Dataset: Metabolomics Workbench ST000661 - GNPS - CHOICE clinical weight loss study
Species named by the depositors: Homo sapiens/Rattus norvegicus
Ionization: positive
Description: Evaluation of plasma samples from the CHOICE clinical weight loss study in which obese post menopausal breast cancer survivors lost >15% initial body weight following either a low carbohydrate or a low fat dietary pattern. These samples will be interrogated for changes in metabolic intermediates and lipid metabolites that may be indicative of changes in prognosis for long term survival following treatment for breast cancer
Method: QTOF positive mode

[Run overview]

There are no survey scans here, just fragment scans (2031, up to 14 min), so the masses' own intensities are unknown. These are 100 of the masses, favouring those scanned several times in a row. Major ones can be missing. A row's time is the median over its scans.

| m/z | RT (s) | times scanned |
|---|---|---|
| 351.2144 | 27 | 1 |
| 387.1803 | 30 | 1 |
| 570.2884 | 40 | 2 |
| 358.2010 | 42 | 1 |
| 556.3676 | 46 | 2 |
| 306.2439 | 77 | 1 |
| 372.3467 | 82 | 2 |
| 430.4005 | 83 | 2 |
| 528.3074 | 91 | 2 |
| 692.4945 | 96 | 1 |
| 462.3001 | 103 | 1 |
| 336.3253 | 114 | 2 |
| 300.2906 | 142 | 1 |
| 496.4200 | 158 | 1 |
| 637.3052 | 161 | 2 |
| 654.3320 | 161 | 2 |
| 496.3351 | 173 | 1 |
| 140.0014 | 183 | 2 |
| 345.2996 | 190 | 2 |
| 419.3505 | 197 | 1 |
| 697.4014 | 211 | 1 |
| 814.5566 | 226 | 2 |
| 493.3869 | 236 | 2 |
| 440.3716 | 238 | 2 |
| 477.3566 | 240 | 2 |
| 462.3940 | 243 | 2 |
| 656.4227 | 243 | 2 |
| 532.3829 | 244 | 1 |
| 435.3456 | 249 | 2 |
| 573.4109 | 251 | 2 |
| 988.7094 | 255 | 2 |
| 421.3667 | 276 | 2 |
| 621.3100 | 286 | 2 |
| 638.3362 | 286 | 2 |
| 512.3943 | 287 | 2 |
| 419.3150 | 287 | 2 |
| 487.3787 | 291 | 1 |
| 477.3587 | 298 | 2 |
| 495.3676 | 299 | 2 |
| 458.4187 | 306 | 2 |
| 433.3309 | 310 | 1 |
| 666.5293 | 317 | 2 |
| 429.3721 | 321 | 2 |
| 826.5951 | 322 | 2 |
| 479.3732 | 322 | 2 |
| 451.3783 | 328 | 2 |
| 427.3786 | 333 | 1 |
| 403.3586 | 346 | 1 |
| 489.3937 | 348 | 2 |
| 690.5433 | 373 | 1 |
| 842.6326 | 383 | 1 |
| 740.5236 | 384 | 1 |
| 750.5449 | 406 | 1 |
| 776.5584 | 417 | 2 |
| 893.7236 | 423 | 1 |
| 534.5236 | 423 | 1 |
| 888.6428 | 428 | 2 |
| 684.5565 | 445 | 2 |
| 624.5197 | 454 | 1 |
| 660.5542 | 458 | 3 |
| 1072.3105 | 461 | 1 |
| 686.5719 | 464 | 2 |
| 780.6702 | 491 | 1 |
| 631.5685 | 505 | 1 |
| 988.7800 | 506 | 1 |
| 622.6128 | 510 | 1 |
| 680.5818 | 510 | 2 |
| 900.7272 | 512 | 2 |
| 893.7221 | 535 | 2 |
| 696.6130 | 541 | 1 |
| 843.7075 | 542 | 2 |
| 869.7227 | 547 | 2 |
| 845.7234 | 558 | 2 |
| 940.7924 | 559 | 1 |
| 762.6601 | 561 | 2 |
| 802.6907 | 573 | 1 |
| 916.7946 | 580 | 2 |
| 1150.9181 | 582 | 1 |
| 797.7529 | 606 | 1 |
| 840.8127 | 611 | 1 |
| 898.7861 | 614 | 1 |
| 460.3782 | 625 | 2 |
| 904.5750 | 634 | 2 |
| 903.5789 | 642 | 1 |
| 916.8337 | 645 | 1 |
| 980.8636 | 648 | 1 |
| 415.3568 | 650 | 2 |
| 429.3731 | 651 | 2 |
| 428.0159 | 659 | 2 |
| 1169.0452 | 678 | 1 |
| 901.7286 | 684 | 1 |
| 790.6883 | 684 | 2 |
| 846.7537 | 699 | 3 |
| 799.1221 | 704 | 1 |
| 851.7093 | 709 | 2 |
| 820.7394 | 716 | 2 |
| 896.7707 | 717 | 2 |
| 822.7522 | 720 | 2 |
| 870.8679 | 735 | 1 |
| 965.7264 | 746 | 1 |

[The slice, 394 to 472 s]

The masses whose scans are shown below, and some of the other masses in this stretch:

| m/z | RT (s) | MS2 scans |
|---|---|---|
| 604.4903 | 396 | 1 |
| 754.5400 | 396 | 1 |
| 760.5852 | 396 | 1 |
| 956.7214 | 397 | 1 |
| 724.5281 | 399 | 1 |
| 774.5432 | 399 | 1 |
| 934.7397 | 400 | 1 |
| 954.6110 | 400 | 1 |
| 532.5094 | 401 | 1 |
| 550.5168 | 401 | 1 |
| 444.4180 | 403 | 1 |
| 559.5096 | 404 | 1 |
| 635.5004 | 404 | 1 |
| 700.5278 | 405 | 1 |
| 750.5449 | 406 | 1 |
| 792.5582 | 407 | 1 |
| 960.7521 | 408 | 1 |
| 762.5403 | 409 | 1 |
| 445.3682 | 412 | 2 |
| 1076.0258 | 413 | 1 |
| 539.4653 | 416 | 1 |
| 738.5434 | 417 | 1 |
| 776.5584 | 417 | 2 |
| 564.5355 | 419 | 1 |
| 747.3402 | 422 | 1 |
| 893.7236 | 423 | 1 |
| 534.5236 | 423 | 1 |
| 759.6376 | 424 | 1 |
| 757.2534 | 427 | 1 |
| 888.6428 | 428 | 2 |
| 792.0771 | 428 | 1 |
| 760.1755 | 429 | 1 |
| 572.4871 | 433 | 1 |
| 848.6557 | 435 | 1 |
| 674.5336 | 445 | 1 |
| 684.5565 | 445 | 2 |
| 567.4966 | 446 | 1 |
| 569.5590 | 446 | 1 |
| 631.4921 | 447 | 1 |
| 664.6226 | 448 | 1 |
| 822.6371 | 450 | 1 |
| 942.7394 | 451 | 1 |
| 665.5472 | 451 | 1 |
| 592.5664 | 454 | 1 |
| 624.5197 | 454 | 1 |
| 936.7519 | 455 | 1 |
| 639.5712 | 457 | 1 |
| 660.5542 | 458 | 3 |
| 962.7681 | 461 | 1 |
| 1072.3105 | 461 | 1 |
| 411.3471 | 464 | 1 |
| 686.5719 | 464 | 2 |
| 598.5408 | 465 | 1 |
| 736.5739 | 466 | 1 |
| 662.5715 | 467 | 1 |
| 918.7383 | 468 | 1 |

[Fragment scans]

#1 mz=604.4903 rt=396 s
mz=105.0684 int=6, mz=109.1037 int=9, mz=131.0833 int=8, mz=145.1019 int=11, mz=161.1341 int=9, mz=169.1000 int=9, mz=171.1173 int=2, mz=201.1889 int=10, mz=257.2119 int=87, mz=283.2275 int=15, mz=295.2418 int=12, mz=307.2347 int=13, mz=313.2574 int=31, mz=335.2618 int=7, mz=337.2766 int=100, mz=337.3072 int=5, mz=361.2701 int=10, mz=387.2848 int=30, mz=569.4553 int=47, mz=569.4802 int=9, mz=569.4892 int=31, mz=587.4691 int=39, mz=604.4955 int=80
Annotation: Tentative composition C37H66NO5+. This scan alone may not settle the call. Estimated probability 0.70.
Assigned peaks: 604.4955 C37H66NO5+ (precursor); 587.4691 C37H63O5+; 569.4553 C37H61O4+; 295.2418 C22H31+; 283.2275 C17H31O3+; 257.2119 C15H29O3+; 145.1019 C11H13+

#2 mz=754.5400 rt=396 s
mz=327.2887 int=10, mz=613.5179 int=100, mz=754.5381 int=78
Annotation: Tentative composition C42H77NO8P+. Estimated probability 0.81. Likely class: Glycerophospholipids.
Assigned peaks: 754.5381 C42H77NO8P+ (precursor); 613.5179 C40H69O4+; 327.2887 C20H39O3+

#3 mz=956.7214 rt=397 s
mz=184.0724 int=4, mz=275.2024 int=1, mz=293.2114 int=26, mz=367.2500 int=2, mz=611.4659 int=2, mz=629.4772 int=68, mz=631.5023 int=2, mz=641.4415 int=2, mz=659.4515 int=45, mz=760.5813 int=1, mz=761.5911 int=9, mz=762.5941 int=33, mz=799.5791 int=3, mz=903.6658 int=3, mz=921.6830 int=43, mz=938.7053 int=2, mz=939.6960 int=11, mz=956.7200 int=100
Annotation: Mass differences fit NH3 to 939.6960, H2O + NH3 to 921.6830.

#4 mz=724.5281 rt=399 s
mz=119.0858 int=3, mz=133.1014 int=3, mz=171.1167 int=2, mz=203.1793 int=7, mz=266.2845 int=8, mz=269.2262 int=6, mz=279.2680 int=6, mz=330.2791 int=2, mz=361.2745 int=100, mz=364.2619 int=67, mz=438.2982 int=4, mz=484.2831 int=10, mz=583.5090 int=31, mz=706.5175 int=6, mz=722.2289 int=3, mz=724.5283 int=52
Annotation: Tentatively the lipid PE O-36:5 (C41H74NO7P, [M+H]+). Estimated probability 0.59.
Assigned peaks: 724.5283 C41H75NO7P+ (precursor); 706.5175 C41H73NO6P+; 583.5090 C39H67O3+; 484.2831 C25H43NO6P+; 361.2745 C23H37O3+; 279.2680 C19H35O+; 269.2262 C20H29+; 266.2845 C18H36N+; 203.1793 C15H23+

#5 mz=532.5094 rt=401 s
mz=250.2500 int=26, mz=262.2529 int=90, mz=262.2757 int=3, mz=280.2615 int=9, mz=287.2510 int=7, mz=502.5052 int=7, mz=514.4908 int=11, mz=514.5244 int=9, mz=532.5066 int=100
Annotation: Tentative composition C35H66NO2+. This scan alone may not settle the call. Estimated probability 0.79.
Assigned peaks: 532.5066 C35H66NO2+ (precursor); 262.2529 C18H32N+

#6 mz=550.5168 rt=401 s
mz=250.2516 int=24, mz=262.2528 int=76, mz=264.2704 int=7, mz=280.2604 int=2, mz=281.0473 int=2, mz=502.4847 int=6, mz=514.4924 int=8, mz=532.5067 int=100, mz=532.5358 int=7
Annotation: Tentatively the lipid Cer 35:2;O2 (C35H67NO3, [M+H]+). Estimated probability 0.61.
Assigned peaks: 532.5067 C35H66NO2+; 262.2528 C18H32N+

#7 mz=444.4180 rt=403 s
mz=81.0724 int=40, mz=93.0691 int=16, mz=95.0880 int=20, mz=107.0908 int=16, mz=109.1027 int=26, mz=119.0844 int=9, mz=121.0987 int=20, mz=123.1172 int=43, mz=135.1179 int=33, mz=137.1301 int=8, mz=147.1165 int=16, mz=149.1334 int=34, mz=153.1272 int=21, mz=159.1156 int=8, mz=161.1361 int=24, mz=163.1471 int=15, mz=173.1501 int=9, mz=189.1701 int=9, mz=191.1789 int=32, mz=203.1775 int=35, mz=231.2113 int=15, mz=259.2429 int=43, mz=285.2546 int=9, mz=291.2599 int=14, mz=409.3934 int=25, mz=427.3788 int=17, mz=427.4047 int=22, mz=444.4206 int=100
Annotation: Composition C30H54NO+; not identified further. This scan alone may not settle the call.

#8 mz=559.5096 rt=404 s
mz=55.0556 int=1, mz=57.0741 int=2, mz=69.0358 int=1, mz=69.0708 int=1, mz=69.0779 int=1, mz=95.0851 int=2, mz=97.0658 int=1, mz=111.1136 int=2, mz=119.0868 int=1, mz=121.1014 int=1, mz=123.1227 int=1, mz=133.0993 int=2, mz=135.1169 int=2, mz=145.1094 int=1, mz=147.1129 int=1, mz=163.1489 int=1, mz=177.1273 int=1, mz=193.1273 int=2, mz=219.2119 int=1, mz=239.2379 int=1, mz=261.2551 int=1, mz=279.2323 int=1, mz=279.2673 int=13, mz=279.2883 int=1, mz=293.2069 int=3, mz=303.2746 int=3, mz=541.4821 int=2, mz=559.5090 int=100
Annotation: Tentative formulas, best first: C37H67O3+ 0.39. Fragments with one fitting formula: 135.1169 C10H15+, 95.0851 C7H11+, 69.0708 C5H9+.

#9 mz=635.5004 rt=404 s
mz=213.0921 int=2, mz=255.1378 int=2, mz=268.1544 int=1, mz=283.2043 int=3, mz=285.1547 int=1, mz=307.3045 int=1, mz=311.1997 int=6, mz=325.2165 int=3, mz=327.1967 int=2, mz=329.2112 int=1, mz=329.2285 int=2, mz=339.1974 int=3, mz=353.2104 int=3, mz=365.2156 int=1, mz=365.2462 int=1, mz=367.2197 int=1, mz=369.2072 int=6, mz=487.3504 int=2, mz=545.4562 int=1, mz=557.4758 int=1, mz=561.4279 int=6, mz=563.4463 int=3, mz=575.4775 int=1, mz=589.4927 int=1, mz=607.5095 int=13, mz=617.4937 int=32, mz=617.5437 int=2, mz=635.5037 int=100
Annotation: Tentative formulas, best first: C42H67O4+ 0.71. Top candidate: [M+H]+ of C42H66O4. If C42H67O4+: fragment formulas: 617.4937 C42H65O3+, 607.5095 C41H67O3+, 563.4463 C38H59O3+, 561.4279 C38H57O3+, 369.2072 C23H29O4+, 353.2104 C23H29O3+, 339.1974 C22H27O3+, 329.2285 C25H29+, 327.1967 C21H27O3+, 325.2165 C22H29O2+, 311.1997 C21H27O2+, 255.1378 C17H19O2+, 213.0921 C14H13O2+.

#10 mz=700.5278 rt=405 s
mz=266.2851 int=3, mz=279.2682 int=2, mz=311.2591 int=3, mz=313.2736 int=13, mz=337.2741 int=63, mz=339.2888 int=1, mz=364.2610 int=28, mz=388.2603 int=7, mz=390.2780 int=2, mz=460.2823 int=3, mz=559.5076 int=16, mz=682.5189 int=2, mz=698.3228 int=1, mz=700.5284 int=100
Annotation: Tentatively the lipid PE O-34:3 (C39H74NO7P, [M+H]+). Estimated probability 0.57.
Assigned peaks: 700.5284 C39H75NO7P+ (precursor); 559.5076 C37H67O3+; 460.2823 C23H43NO6P+; 388.2603 C20H39NO4P+; 364.2610 C18H39NO4P+; 337.2741 C21H37O3+; 313.2736 C19H37O3+; 311.2591 C19H35O3+; 266.2851 C18H36N+

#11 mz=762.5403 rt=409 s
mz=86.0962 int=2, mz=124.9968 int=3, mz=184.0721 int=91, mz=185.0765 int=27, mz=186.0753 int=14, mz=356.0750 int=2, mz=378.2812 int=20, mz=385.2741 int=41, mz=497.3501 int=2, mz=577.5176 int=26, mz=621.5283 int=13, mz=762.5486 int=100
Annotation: Tentative composition C44H77NO7P+.

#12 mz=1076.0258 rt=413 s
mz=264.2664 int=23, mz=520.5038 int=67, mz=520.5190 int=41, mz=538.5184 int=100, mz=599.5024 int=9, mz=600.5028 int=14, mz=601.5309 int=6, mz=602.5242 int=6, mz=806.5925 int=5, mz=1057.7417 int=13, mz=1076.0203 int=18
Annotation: Composition C68H135N2O6+; not identified further.

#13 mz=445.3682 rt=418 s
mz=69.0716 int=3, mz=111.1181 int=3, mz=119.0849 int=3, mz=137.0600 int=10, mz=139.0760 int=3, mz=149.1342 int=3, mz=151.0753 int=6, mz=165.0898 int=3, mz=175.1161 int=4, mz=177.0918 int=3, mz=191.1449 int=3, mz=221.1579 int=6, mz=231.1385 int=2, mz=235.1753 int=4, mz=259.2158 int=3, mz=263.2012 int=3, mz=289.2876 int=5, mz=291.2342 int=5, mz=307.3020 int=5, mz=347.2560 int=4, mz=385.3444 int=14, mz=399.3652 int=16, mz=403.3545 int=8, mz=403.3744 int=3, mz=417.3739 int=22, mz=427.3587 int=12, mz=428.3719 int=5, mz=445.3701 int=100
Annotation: Tentative composition C29H49O3+. This scan alone may not settle the call.

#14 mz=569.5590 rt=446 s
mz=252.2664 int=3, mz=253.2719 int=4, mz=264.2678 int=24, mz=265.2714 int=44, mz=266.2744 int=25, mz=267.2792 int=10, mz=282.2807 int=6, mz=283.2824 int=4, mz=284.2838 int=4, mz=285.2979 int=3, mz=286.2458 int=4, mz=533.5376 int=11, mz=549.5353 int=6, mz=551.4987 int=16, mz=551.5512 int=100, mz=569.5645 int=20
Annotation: Mass differences fit H2O to 551.5512, 2 H2O to 533.5376.

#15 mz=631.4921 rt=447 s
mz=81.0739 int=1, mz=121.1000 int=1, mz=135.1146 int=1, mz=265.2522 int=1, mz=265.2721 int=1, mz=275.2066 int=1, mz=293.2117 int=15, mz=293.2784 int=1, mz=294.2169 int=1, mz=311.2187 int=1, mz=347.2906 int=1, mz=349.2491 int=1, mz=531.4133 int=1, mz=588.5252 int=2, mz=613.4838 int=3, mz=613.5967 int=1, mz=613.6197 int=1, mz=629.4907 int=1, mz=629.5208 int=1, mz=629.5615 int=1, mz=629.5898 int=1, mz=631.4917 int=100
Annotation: Tentative composition C39H67O6+. Estimated probability 0.76.
Assigned peaks: 631.4917 C39H67O6+ (precursor); 613.4838 C39H65O5+; 293.2117 C18H29O3+; 265.2522 C18H33O+

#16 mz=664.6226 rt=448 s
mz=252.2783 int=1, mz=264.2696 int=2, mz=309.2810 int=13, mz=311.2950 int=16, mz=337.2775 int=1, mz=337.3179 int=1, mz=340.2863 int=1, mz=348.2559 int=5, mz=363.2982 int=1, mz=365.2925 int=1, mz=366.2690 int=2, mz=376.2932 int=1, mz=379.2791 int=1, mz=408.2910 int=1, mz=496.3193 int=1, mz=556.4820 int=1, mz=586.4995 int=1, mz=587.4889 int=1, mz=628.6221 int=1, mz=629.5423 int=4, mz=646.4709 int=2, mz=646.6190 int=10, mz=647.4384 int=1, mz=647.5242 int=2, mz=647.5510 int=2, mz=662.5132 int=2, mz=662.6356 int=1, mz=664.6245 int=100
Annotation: Tentative composition C42H82NO4+.

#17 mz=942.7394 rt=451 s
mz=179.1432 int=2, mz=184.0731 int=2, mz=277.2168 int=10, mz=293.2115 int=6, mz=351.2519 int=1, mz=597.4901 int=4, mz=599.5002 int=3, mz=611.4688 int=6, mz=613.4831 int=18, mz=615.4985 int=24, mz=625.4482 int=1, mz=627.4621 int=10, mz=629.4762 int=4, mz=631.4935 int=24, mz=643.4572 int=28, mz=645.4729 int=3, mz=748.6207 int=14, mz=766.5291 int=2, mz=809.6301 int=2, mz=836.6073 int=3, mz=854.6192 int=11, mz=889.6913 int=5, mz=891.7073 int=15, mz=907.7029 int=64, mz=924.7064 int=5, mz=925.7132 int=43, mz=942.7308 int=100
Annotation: Mass differences fit NH3 to 925.7132, H2O + NH3 to 907.7029.

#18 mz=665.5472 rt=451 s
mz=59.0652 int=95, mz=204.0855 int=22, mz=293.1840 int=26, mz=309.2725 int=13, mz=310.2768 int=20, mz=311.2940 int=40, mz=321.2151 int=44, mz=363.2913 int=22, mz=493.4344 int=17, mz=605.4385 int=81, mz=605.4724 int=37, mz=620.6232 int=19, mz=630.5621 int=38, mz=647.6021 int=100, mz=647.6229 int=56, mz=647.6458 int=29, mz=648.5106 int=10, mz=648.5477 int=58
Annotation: Tentative composition C39H73N2O6+. Another ion of the same compound would help confirm this.

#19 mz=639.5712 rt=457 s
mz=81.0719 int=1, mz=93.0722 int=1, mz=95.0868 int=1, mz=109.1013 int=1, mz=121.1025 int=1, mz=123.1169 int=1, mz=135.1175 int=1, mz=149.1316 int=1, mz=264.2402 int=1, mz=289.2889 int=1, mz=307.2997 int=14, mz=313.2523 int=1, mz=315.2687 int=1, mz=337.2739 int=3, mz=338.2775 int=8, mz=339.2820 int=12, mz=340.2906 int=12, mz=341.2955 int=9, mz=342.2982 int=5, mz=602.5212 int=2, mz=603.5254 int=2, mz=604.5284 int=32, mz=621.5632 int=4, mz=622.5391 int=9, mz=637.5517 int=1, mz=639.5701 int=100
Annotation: Tentative composition C39H76NO5+. The selected precursor is its M+1 isotope peak. Estimated probability 0.57.

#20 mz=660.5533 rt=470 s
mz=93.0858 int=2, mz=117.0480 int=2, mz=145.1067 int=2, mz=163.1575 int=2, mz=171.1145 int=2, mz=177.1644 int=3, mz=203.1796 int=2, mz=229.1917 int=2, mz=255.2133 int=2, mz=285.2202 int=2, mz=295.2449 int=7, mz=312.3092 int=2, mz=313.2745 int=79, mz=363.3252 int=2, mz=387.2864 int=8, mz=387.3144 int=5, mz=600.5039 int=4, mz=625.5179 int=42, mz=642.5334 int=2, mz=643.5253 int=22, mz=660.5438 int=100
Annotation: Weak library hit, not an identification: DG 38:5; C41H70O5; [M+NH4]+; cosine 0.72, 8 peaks. Mass differences fit NH3 to 643.5253, H2O + NH3 to 625.5179.

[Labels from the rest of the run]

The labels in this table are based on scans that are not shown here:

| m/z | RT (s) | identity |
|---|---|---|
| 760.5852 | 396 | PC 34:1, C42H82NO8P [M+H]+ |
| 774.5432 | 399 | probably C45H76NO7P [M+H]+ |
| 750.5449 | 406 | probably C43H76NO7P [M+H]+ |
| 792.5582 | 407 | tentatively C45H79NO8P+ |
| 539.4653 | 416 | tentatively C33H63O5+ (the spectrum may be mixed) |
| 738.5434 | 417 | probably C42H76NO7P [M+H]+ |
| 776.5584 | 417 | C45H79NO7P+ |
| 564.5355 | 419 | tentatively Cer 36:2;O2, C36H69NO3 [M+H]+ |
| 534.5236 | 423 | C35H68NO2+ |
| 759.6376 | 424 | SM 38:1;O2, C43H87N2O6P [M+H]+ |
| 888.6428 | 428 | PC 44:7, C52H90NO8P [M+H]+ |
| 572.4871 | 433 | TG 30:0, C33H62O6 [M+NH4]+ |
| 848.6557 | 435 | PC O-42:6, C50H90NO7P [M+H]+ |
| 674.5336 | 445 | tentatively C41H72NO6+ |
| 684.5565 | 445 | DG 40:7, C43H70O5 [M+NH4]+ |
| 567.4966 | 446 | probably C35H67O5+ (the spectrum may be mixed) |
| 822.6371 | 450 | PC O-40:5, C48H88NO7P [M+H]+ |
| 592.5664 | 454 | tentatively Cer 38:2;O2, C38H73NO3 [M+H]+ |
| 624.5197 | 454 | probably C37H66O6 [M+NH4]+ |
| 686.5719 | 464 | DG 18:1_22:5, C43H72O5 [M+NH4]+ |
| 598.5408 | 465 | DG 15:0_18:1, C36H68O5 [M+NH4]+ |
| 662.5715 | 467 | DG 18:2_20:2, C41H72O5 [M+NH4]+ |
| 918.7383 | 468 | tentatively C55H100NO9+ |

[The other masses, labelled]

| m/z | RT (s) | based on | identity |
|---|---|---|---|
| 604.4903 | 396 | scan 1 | tentatively C37H66NO5+ |
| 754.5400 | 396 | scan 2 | tentatively C42H77NO8P+ |
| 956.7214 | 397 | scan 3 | unknown |
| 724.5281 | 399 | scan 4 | tentatively PE O-36:5, C41H74NO7P [M+H]+ |
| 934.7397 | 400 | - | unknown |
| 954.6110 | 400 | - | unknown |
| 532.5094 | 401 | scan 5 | tentatively C35H66NO2+ |
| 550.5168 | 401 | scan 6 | tentatively Cer 35:2;O2, C35H67NO3 [M+H]+ |
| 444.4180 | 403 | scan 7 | probably C30H54NO+ |
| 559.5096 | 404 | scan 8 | unknown |
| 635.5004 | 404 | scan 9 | unknown |
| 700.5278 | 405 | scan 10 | tentatively PE O-34:3, C39H74NO7P [M+H]+ |
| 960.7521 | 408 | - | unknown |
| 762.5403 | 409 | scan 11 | tentatively C44H77NO7P+ |
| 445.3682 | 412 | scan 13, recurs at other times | tentatively C29H49O3+ (perhaps background, or a peak's tail) |
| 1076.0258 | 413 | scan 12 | probably C68H135N2O6+ |
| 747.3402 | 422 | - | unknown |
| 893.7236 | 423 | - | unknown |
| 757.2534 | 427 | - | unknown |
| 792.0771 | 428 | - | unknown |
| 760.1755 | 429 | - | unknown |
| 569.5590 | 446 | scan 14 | unknown |
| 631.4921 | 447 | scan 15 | tentatively C39H67O6+ |
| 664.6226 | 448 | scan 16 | tentatively C42H82NO4+ |
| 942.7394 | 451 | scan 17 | unknown |
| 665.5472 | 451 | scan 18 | tentatively C39H73N2O6+ |
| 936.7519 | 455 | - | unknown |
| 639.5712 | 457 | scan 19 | perhaps an isotope peak of C39H76NO5+ |
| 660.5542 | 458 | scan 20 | unknown |
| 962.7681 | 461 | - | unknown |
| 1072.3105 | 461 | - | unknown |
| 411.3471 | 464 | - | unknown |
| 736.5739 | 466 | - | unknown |